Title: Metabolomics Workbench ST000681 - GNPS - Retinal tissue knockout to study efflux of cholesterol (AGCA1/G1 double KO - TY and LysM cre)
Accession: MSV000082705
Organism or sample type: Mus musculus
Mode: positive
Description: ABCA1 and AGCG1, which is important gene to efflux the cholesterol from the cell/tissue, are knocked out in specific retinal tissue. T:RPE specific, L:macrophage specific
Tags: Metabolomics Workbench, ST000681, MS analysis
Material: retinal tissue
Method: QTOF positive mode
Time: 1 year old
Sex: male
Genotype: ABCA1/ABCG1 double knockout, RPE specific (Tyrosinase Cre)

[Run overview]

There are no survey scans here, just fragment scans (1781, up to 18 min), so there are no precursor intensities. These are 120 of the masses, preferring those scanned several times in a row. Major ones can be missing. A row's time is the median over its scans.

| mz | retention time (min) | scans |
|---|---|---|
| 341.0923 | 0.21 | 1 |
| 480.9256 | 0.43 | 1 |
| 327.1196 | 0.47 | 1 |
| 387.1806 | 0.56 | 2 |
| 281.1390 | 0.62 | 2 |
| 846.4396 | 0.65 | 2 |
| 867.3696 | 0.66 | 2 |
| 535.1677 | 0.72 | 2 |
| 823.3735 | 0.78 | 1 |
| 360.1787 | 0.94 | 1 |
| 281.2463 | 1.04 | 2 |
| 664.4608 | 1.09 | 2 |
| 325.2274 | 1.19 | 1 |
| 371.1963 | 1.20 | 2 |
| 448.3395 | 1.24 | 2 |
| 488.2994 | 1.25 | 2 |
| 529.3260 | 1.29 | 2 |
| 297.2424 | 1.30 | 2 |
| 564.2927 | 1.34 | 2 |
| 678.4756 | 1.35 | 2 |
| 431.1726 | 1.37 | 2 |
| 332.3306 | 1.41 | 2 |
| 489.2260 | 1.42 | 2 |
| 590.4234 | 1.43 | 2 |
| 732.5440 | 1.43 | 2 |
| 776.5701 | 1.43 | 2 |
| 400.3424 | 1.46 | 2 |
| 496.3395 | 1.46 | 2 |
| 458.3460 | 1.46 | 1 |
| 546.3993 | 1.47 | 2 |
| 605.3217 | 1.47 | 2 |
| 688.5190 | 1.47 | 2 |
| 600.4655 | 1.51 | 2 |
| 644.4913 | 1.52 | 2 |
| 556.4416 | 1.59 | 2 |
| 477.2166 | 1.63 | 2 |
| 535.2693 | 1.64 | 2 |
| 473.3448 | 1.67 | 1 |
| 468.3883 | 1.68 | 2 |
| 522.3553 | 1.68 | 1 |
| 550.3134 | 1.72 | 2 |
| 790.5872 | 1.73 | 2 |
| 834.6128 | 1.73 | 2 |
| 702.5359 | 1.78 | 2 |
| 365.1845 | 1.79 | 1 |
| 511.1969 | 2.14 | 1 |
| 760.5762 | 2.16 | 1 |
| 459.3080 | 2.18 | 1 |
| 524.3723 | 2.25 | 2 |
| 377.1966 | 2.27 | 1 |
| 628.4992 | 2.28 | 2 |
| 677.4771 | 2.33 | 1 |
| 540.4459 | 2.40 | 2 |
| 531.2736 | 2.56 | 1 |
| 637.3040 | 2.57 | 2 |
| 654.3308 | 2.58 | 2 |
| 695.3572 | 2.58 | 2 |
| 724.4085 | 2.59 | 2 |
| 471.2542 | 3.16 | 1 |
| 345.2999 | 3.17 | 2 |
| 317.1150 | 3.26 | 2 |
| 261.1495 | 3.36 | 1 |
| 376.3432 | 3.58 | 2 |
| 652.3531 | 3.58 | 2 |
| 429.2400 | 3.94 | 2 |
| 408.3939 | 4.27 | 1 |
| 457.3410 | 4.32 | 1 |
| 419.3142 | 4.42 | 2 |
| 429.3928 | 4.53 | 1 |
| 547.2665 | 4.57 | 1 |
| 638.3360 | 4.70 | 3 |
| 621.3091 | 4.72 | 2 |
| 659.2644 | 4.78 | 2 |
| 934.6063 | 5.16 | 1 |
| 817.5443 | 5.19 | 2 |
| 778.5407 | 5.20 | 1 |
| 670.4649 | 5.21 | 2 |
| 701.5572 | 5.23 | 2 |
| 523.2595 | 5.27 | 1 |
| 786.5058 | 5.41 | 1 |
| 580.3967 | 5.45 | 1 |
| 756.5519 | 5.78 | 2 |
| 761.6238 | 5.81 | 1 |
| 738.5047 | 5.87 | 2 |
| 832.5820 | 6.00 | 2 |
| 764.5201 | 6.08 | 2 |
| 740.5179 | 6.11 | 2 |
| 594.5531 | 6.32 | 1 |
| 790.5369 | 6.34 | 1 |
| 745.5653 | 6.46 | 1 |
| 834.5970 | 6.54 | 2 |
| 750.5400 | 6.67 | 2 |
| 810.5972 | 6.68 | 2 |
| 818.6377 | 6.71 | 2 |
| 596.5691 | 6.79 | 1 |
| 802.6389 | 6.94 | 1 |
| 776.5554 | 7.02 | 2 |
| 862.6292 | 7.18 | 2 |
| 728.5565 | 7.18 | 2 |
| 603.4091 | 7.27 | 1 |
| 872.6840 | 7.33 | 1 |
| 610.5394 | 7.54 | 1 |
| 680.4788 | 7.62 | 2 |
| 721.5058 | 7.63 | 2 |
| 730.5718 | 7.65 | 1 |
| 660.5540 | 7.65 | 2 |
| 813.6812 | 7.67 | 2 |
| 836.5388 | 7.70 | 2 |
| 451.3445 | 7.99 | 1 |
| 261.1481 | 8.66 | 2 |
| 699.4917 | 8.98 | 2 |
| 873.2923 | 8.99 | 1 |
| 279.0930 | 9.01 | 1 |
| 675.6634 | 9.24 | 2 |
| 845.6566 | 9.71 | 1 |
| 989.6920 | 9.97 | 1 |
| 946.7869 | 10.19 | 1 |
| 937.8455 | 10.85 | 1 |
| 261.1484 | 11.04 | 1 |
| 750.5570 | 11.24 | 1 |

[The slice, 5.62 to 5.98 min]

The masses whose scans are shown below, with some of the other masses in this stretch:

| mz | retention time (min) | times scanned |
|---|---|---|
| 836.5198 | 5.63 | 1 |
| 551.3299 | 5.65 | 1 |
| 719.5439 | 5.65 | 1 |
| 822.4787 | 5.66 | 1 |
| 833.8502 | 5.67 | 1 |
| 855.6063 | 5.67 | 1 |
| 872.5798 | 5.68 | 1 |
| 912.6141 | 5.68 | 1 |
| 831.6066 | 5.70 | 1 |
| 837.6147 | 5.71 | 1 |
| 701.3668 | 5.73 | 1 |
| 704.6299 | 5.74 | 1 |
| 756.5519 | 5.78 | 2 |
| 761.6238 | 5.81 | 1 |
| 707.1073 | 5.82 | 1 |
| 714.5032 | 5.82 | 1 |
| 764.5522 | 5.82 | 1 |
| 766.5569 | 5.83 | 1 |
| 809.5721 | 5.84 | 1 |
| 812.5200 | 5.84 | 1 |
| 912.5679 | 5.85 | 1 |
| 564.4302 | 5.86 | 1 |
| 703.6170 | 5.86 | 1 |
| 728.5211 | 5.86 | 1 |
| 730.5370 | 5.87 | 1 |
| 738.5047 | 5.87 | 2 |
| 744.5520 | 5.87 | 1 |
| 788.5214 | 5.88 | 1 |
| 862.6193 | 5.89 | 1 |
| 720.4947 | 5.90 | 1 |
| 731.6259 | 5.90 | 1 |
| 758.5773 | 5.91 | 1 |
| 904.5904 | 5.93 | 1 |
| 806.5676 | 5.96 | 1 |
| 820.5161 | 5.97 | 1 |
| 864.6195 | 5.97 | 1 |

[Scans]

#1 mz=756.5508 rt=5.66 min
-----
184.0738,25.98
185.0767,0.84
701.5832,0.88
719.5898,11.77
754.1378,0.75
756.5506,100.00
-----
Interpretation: Fragments are those of a phosphatidylcholine. Mass fits PC 34:3, C42H78NO8P, as [M+H]+. Sum composition; the individual chains are not resolved.
Fragment ions:
184.0738: C5H15NO4P+
756.5506: C42H79NO8P+ precursor

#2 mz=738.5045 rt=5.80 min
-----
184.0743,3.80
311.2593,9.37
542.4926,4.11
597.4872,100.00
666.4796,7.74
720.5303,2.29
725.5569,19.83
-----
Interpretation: Fragments are those of a phosphatidylethanolamine. Mass fits PE 36:5, C41H72NO8P, as [M+H]+.
Fragment ions:
311.2593: C19H35O3+
542.4926: C36H64NO2+

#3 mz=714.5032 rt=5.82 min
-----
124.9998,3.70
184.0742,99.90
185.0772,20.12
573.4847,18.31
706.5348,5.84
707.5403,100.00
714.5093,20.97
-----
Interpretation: Tentative composition C39H73NO8P+.

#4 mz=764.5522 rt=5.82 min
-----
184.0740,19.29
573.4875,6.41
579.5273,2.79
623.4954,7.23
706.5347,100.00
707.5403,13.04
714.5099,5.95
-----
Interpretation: Probably PC O-36:6, C44H78NO7P, as [M+H]+.
Fragment ions:
184.0740: C5H15NO4P+
573.4875: C37H65O4+

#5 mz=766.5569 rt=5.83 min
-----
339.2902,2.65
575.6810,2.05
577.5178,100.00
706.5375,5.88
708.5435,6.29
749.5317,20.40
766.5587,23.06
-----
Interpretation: PG 34:1, C40H77O10P, [M+NH4]+; phosphatidylglycerol (or its isomer BMP) by its class-specific fragments.
Fragment ions:
577.5178: C37H69O4+
706.5375: C38H77NO8P+
749.5317: C40H78O10P+
766.5587: C40H81NO10P+ precursor

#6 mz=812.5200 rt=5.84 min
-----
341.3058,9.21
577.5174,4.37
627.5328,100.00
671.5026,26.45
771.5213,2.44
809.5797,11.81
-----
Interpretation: Tentative composition C47H75NO8P+.
Fragment ions:
341.3058: C21H41O3+
577.5174: C37H69O4+

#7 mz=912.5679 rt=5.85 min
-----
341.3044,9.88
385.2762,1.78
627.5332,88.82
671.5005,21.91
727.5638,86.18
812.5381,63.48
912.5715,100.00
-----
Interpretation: phosphatidylserine; PS 46:10; C52H82NO10P; [M+H]+. Sum composition; the individual chains are not resolved.
Fragment ions:
341.3044: C21H41O3+
627.5332: C41H71O4+
912.5715: C52H83NO10P+ precursor

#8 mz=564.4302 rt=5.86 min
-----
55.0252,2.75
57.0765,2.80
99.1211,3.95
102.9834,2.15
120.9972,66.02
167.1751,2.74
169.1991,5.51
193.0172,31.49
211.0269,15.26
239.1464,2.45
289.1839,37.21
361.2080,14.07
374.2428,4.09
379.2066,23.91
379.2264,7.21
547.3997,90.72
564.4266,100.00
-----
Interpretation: The ion is C30H62NO6S+.
Fragment ions:
193.0172: C6H9O5S+
211.0269: C6H11O6S+
289.1839: C15H29O3S+
547.3997: C30H59O6S+
564.4266: C30H62NO6S+ precursor

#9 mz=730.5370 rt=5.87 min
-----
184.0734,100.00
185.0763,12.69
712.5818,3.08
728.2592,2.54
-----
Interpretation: Fragments are those of a phosphatidylcholine. Mass fits PC 32:2, C40H76NO8P, as [M+H]+.
Fragment ions:
184.0734: C5H15NO4P+

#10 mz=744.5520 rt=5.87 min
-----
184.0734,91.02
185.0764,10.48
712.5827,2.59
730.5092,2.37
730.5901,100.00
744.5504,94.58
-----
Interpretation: The ion is C41H79NO8P+.

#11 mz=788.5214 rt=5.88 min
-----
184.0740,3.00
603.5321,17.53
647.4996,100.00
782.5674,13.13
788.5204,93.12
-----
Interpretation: PE 40:8, C45H74NO8P, [M+H]+; phosphatidylethanolamine by its class-specific fragments.

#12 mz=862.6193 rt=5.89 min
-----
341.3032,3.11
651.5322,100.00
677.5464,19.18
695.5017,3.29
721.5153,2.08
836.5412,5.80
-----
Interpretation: Tentatively the lipid Hex2Cer 34:1;O2 (C46H87NO13, [M+H]+).
Fragment ions:
651.5322: C43H71O4+

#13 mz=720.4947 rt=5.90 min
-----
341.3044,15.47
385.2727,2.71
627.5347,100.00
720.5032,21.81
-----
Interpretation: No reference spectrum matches. Candidate ion formulas, none certain: C41H71NO7P+ 0.30.

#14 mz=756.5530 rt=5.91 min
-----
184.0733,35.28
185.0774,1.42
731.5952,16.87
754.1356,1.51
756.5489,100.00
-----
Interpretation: [M+H]+ of PC 34:3, C42H78NO8P (rule-based lipid annotation).
Fragment ions:
184.0733: C5H15NO4P+
756.5489: C42H79NO8P+ precursor

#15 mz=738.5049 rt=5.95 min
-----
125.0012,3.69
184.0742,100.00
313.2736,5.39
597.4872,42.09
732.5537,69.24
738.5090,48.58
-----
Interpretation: The ion is C41H73NO8P+.

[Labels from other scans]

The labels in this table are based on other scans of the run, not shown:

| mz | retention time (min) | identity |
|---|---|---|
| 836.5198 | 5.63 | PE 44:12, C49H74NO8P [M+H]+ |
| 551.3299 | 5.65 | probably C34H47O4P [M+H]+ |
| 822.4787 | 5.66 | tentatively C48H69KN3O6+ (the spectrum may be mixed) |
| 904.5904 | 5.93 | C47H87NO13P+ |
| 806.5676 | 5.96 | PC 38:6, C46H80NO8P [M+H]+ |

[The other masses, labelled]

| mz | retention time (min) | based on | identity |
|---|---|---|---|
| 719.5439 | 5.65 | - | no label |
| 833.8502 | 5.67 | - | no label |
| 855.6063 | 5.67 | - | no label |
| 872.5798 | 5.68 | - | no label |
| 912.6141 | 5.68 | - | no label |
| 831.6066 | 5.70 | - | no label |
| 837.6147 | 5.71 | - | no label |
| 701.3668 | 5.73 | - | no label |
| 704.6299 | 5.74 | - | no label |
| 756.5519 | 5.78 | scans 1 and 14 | PC 34:3, C42H78NO8P [M+H]+ |
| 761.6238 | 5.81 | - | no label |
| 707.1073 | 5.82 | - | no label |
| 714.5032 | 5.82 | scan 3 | tentatively C39H73NO8P+ |
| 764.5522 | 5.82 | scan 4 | likely PC O-36:6, C44H78NO7P [M+H]+ |
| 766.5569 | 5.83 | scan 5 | PG 34:1 or its isomer BMP, C40H77O10P [M+NH4]+ |
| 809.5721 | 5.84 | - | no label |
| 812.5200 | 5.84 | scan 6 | tentatively C47H75NO8P+ |
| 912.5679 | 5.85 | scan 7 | PS 46:10, C52H82NO10P [M+H]+ |
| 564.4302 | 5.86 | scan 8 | C30H62NO6S+ |
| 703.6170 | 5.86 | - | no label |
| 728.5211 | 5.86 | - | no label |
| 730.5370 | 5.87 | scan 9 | PC 32:2, C40H76NO8P [M+H]+ |
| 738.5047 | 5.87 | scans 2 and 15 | PE 36:5, C41H72NO8P [M+H]+ |
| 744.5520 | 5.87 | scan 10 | probably C41H79NO8P+ |
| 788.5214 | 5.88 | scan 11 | PE 40:8, C45H74NO8P [M+H]+ |
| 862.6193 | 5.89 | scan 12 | tentatively Hex2Cer 34:1;O2, C46H87NO13 [M+H]+ |
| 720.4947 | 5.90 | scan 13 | no label |
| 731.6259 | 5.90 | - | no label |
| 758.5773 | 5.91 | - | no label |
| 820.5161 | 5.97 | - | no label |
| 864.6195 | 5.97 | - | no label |